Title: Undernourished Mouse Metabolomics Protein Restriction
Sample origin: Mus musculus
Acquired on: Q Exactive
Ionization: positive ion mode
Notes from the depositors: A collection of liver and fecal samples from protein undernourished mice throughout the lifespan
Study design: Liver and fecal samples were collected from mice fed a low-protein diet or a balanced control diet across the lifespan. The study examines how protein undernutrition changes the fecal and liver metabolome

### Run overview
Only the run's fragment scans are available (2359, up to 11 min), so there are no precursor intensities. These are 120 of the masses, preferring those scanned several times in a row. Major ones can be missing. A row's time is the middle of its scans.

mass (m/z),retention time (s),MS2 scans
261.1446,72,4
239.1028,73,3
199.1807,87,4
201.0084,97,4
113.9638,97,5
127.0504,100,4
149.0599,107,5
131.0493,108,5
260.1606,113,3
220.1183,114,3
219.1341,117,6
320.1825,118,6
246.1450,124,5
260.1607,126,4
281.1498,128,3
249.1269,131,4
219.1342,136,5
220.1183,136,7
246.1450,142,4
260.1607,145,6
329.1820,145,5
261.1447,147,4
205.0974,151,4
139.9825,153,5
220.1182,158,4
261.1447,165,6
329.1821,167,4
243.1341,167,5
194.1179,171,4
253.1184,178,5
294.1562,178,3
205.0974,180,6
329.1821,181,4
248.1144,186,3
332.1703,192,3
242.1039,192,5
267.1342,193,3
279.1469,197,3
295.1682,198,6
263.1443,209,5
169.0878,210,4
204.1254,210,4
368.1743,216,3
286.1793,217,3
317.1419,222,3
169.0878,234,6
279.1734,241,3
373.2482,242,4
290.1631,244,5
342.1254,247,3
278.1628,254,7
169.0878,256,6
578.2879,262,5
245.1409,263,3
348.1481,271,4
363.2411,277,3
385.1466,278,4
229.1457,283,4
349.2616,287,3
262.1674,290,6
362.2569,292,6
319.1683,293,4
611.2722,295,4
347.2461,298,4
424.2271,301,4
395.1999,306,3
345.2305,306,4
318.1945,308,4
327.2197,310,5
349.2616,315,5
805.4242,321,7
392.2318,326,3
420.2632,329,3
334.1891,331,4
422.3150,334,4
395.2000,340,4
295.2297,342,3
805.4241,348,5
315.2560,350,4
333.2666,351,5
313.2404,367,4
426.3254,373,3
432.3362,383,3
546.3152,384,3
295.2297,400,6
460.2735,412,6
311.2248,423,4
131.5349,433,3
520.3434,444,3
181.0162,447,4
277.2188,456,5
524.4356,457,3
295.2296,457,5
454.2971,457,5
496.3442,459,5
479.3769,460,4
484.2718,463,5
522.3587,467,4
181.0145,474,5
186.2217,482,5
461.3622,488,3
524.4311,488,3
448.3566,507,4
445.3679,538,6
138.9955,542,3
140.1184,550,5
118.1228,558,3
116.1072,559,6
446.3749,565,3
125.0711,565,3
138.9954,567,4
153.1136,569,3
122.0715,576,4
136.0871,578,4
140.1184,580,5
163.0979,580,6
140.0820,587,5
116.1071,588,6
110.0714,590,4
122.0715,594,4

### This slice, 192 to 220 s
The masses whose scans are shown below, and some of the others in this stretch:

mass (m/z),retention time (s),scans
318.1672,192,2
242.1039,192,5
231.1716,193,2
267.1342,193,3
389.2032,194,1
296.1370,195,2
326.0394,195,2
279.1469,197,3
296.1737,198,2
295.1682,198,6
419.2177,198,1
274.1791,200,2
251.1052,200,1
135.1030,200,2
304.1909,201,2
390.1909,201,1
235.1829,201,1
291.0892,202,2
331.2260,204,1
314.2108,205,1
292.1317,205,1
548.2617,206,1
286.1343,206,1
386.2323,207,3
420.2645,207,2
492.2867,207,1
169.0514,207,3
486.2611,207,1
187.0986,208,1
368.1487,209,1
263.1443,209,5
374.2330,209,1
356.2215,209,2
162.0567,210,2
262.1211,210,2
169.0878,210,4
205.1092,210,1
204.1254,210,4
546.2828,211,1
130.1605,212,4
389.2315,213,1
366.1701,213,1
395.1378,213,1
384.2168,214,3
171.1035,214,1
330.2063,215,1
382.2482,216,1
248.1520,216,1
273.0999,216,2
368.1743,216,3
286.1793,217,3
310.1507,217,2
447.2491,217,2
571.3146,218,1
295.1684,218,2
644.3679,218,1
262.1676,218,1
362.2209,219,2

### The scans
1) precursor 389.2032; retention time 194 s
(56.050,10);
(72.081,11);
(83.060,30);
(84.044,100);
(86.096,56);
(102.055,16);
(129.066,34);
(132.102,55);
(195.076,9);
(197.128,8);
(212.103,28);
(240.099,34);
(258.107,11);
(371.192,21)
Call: Fragment formulas: 132.102 C6H14NO2+, 129.066 C5H9N2O2+, 86.096 C5H12N+, 84.044 C4H6NO+. [M+H]+ of C16H28N4O7; a weak lead is Gln-Glu-Leu, CC(C)CC(NC(=O)C(CCC(=O)O)NC(=O)C(N)CCC(N)=O)C(=O)O or something close to it. Class: Carboxylic acids and derivatives.
Chance of each structure for C16H28N4O7 [M+H]+:
Gln-Glu-Leu, CC(C)CC(NC(=O)C(CCC(=O)O)NC(=O)C(N)CCC(N)=O)C(=O)O, p=0.34
Gln-Glu-Ile, CCC(C)C(NC(=O)C(CCC(=O)O)NC(=O)C(N)CCC(N)=O)C(=O)O, p=0.09
Glu-Gln-Leu, CC(C)CC(NC(=O)C(CCC(N)=O)NC(=O)C(N)CCC(=O)O)C(=O)O, p=0.08
none of these, p=0.49

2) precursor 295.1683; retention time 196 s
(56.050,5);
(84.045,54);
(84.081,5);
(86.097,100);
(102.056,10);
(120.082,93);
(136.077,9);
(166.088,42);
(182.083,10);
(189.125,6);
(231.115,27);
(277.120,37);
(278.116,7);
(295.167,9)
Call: Assigned product ions: 120.082 C8H10N+, 86.097 C5H12N+, 84.045 C4H6NO+. [M+H]+ of C15H22N2O4; a weak lead is H-Leu-Tyr-OH, CC(C)CC(N)C(=O)NC(Cc1ccc(O)cc1)C(=O)O or something close to it.

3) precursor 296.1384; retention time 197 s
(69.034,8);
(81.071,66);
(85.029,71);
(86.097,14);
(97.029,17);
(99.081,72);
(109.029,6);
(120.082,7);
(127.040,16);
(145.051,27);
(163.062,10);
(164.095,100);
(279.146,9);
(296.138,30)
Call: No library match. Candidate ion formulas, none certain: C11H22NO8+ 0.18. Neutral losses: C5H8O4 to 164.095. Low-mass fragments fit 86.097 C5H12N+.

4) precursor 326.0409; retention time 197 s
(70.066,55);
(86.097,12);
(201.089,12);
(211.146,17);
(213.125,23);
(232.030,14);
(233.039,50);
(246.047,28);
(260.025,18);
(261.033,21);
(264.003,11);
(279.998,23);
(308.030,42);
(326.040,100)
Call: Tentatively Urothion, CSc1c(C(O)CO)sc2nc3nc(N)[nH]c(=O)c3nc12 (C11H11N5O3S2, [M+H]+). A better scan would help confirm this.
Chance of each structure for C11H11N5O3S2 [M+H]+:
Urothion, CSc1c(C(O)CO)sc2nc3nc(N)[nH]c(=O)c3nc12, p=0.69
none of these, p=0.31

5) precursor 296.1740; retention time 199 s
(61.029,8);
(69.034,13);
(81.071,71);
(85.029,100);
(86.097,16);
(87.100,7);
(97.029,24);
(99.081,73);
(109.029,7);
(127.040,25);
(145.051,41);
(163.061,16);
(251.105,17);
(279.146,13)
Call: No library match. Candidate ion formulas, none certain: C12H26NO7+ 0.60. Under C12H26NO7+: assigned ions: 145.051 C6H9O4+, 127.040 C6H7O3+, 99.081 C6H11O+, 97.029 C5H5O2+, 85.029 C4H5O2+, 81.071 C6H9+. Neutral losses: NH3 to 279.146.

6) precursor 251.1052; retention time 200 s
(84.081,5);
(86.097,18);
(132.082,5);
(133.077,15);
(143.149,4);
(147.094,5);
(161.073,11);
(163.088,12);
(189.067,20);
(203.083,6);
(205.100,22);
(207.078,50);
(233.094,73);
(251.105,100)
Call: Peaks explained: 233.094 C12H13N2O3+, 207.078 C10H11N2O3+. The ion is C12H15N2O4+.

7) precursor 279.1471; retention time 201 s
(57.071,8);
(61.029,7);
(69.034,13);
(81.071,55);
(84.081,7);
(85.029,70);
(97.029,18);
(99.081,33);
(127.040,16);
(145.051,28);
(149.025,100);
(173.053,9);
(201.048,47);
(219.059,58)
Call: Ion C12H23O7+, likely [M+H]+ of C12H22O7; structure open.
Chance of each structure for C12H22O7 [M+H]+:
OCC1OC(OC2CCC(O)CC2)C(O)C(O)C1O, p=0.14
OCC1OC(OC2CCCCC2O)C(O)C(O)C1O (in silico), p=0.09
none of these, p=0.77

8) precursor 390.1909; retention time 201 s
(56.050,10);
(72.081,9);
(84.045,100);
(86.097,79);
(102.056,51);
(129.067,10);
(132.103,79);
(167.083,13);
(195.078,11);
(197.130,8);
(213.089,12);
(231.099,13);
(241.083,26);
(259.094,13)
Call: [M+H]+ of C16H27N3O8; a weak lead is Glu-Glu-Leu, CC(C)CC(NC(=O)C(CCC(=O)O)NC(=O)C(N)CCC(=O)O)C(=O)O or something close to it. Class: Polypeptides. A better scan would help confirm this.
Chance of each structure for C16H27N3O8 [M+H]+:
Glu-Glu-Leu, CC(C)CC(NC(=O)C(CCC(=O)O)NC(=O)C(N)CCC(=O)O)C(=O)O, p=0.27
Glu-Glu-Ile, CCC(C)C(NC(=O)C(CCC(=O)O)NC(=O)C(N)CCC(=O)O)C(=O)O, p=0.05
none of these, p=0.68

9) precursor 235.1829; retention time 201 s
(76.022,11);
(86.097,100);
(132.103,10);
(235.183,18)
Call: Ion C14H23N2O+, likely [M+H]+ of C14H22N2O; structure open. A better scan would help confirm this.

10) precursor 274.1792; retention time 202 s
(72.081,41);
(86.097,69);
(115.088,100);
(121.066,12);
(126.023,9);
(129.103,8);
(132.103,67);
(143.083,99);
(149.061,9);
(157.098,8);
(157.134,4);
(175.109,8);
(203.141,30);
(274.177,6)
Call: Ion C12H24N3O4+, likely [M+H]+ of C12H23N3O4; structure open. A better scan would help confirm this.

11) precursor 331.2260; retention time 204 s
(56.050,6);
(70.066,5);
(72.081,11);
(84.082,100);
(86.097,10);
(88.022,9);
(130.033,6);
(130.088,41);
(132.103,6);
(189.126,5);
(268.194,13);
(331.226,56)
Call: Ion C16H31N2O5+, likely [M+H]+ of C16H30N2O5; structure open.
Chance of each structure for C16H30N2O5 [M+H]+:
NC(CCCCNC(=O)CCCCCCCCC(=O)O)C(=O)O (in silico), p=0.12
NCCCCC(NC(=O)CCCCCCCCC(=O)O)C(=O)O (in silico), p=0.07
none of these, p=0.81

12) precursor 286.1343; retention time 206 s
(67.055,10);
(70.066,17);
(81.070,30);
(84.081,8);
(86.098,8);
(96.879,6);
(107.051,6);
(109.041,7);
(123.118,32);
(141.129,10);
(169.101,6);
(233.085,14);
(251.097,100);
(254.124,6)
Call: Fragment formulas: 251.097 C10H19O5S+, 233.085 C10H17O4S+, 123.118 C9H15+, 81.070 C6H9+. Tentative composition C10H24NO6S+.

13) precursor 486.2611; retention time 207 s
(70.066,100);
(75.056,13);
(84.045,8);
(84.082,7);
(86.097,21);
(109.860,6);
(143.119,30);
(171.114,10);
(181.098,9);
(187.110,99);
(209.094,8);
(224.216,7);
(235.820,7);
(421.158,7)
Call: Ion C21H36N5O8+, likely [M+H]+ of C21H35N5O8; structure open.

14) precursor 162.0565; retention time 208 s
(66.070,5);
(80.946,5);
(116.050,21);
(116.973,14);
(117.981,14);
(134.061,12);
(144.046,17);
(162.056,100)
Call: Assigned product ions: 144.046 C9H6NO+, 134.061 C8H8NO+, 116.050 C8H6N+. Ion C9H8NO2+, likely [M+H]+ of C9H7NO2; structure open.
Chance of each structure for C9H7NO2 [M+H]+:
Quinoline-4,8-diol, Oc1ccnc2c(O)cccc12, p=0.06
quinoline-2,6-diol, Oc1ccc2nc(O)ccc2c1, p=0.05
1,5-isoquinolinediol, O=c1[nH]ccc2c(O)cccc12, p=0.04
4,6-Dihydroxyquinoline, O=c1cc[nH]c2ccc(O)cc12, p=0.04
none of these, p=0.81

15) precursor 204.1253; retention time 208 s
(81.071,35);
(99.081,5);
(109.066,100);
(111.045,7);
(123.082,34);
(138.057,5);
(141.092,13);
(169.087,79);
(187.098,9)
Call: Ion C9H18NO4+, likely [M+NH4]+ of C9H14O4; structure open. A better scan would help confirm this.

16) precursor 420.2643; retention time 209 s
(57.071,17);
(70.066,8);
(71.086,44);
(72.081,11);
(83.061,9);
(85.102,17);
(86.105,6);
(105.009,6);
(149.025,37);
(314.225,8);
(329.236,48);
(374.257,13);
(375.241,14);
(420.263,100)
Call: Tentative composition C21H34N5O4+.

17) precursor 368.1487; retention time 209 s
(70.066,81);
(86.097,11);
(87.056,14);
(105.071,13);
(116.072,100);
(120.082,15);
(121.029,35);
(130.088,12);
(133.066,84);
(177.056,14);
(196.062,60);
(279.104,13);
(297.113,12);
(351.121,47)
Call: Fragments: 351.121 C16H19N2O7+, 196.062 C9H10NO4+, 133.066 C9H9O+, 121.029 C7H5O2+, 116.072 C5H10NO2+, 70.066 C4H8N+. Ion C16H22N3O7+, likely [M+H]+ of C16H21N3O7; structure open.

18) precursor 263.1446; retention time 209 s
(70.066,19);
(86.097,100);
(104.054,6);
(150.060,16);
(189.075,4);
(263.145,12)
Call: Ion C11H23N2O3S+, likely [M+H]+ of C11H22N2O3S; structure open. A better scan would help confirm this.

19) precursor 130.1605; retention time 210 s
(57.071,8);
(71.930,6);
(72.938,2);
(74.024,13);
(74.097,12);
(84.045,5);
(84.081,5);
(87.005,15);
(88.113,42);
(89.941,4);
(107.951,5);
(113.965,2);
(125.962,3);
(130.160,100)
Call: The ion is C8H20N+. Class: Organonitrogen compounds. A better scan would help confirm this.

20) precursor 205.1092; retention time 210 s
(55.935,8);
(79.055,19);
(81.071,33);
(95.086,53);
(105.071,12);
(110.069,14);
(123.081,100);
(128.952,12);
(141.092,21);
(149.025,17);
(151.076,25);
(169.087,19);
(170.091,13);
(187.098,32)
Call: Assigned ions: 123.081 C8H11O+, 95.086 C7H11+. Ion C9H17O5+, likely [M+H]+ of C9H16O5; structure open.
Chance of each structure for C9H16O5 [M+H]+:
4-hydroxynonanedioic acid, O=C(O)CCCCC(O)CCC(=O)O, p=0.15
3-hydroxynonanedioic acid, O=C(O)CCCCCC(O)CC(=O)O (in silico), p=0.08
2-hydroxynonanedioic acid, O=C(O)CCCCCCC(O)C(=O)O, p=0.07
none of these, p=0.70

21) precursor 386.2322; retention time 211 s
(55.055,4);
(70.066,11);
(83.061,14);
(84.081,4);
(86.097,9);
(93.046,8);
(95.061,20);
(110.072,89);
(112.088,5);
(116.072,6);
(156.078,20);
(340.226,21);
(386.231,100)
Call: Tentative composition C18H32N3O6+.

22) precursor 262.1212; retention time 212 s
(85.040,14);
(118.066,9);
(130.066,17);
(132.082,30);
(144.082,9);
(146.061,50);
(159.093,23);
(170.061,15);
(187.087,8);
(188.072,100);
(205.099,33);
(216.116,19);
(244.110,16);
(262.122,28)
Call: Tentative composition C10H20N3O3S+.

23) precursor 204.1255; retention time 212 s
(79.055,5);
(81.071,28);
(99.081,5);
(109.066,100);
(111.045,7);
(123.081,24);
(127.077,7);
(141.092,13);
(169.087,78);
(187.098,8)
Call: Ion C9H18NO4+, likely [M+NH4]+ of C9H14O4; structure open. A better scan would help confirm this.

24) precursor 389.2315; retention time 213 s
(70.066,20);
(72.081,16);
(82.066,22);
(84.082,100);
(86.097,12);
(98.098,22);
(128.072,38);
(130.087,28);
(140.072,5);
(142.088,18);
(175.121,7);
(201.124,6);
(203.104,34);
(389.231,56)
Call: Ion C18H33N2O7+, likely [M+H]+ of C18H32N2O7; structure open. A better scan would help confirm this.

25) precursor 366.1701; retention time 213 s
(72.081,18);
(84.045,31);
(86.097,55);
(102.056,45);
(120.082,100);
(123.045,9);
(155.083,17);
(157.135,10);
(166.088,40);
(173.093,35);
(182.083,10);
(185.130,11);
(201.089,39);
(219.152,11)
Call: Peaks explained: 166.088 C9H12NO2+, 120.082 C8H10N+, 102.056 C4H8NO2+, 86.097 C5H12N+. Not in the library, but it fragments like Glu-Val-Phe (CC(C)C(NC(=O)C(N)CCC(=O)O)C(=O)NC(Cc1ccccc1)C(=O)O) offset by -28.0313 = -C2H4. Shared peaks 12, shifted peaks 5. Formula C17H23N3O6, [M+H]+. Treat the relationship as a lead only.

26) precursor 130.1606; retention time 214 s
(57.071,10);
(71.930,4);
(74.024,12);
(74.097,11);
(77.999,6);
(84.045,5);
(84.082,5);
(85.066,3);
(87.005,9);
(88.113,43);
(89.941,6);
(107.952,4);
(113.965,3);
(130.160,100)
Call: The ion is C8H20N+. Class: Organonitrogen compounds. A better scan would help confirm this.

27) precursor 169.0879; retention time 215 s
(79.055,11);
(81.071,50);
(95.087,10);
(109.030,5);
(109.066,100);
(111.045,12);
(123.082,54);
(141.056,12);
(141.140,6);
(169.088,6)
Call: Appears at about the same time as scan 15, and together they fit one molecule, C9H14O4, as [M+NH4]+ there and [M+H-H2O]+ here. So this ion is probably C9H13O3+.
Chance of each structure for C9H12O3 [M+H]+:
3-methyl-2-(3-oxobutyl)-2H-furan-5-one, CC(=O)CCC1OC(=O)C=C1C, p=0.21
CC(=O)CCC1=C(C)COC1=O (in silico), p=0.07
3,5-dimethyl-5-(2-oxopropyl)furan-2-one, CC(=O)CC1(C)C=C(C)C(=O)O1, p=0.05
2-(3-oxobutyl)cyclopentane-1,3-dione, CC(=O)CCC1C(=O)CCC1=O, p=0.03
none of these, p=0.64

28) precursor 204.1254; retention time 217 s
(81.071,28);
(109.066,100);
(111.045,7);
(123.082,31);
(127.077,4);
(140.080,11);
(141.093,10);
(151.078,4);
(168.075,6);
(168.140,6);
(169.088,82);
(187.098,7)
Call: Ion C9H18NO4+, likely [M+NH4]+ of C9H14O4; structure open. A better scan would help confirm this.

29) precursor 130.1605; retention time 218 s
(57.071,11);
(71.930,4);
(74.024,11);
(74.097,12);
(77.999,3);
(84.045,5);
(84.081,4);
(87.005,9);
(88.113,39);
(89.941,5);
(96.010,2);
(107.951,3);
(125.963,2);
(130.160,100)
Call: The ion is C8H20N+. A better scan would help confirm this.

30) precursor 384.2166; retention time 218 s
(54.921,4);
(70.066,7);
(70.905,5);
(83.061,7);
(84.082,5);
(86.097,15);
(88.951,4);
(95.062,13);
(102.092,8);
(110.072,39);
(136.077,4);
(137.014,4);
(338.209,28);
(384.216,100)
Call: Ion C18H30N3O6+, likely [M+H]+ of C18H29N3O6; structure open.

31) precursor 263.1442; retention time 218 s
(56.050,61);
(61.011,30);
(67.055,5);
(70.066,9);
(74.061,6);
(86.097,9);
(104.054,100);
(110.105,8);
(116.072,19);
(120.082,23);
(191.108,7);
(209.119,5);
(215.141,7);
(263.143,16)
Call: Assigned product ions: 120.082 C8H10N+, 116.072 C5H10NO2+, 104.054 C4H10NS+, 70.066 C4H8N+, 61.011 C2H5S+, 56.050 C3H6N+. Ion C11H23N2O3S+, likely [M+H]+ of C11H22N2O3S; structure open.

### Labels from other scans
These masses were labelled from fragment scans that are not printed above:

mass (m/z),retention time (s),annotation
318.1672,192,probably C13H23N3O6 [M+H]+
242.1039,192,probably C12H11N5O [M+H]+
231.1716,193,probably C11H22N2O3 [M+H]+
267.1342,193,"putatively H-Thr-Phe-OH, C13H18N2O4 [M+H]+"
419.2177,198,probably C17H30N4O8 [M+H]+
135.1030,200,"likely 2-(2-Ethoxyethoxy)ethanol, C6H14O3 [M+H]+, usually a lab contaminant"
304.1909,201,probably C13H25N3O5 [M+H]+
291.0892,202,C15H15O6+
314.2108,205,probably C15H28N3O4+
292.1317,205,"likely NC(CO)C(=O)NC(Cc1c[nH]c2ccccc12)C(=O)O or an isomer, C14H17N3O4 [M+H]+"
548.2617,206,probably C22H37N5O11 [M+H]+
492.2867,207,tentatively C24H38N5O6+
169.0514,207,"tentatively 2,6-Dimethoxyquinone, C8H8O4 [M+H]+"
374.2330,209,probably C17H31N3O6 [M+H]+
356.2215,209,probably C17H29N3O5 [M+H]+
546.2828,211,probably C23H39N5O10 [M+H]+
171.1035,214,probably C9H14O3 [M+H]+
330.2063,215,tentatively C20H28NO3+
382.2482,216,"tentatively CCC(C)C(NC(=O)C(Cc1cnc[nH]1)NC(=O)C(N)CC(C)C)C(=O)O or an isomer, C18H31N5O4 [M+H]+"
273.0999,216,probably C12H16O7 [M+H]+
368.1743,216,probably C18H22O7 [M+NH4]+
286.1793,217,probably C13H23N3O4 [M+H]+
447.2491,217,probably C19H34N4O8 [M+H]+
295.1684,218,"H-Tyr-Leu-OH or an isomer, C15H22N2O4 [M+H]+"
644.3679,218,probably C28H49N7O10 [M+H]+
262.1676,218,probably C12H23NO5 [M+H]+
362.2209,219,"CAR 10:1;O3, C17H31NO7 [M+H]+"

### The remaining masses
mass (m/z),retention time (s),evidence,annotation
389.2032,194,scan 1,"tentatively Gln-Glu-Leu or an isomer, C16H28N4O7 [M+H]+"
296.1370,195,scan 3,no label
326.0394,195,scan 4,"tentatively Urothion, C11H11N5O3S2 [M+H]+"
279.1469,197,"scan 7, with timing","probably C12H22O7 [M+H]+, though it may just be [M+2Na-H]+ of the molecule that gives 235.1829 (C14H22N2O)"
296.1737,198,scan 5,no label
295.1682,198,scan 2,"tentatively H-Leu-Tyr-OH or an isomer, C15H22N2O4 [M+H]+"
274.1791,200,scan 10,probably C12H23N3O4 [M+H]+
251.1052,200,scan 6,C12H15N2O4+
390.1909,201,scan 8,"tentatively Glu-Glu-Leu or an isomer, C16H27N3O8 [M+H]+"
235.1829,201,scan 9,probably C14H22N2O [M+H]+
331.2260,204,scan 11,probably C16H30N2O5 [M+H]+
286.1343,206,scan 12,tentatively C10H24NO6S+
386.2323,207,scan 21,tentatively C18H32N3O6+
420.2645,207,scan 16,tentatively C21H34N5O4+
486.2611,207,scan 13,probably C21H35N5O8 [M+H]+
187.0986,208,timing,probably [M+H]+ of the molecule that gives 204.1254 (C9H14O4)
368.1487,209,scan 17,probably C16H21N3O7 [M+H]+
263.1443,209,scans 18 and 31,probably C11H22N2O3S [M+H]+
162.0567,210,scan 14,probably C9H7NO2 [M+H]+
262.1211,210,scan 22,tentatively C10H20N3O3S+
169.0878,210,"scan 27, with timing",probably [M+H-H2O]+ of the molecule that gives 204.1254 (C9H14O4)
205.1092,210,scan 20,probably C9H16O5 [M+H]+
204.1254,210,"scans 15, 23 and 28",probably C9H14O4 [M+NH4]+
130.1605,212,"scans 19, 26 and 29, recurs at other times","probably C8H20N+ (perhaps background, or a peak's tail)"
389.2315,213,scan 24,probably C18H32N2O7 [M+H]+
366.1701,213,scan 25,probably C17H23N3O6 [M+H]+
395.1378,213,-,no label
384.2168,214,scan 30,probably C18H29N3O6 [M+H]+
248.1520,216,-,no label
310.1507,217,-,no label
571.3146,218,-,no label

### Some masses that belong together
- At 210 s, 3 masses probably come from one molecule, C9H14O4: 204.1254 [M+NH4]+, 187.0986 [M+H]+ and 169.0878 [M+H-H2O]+.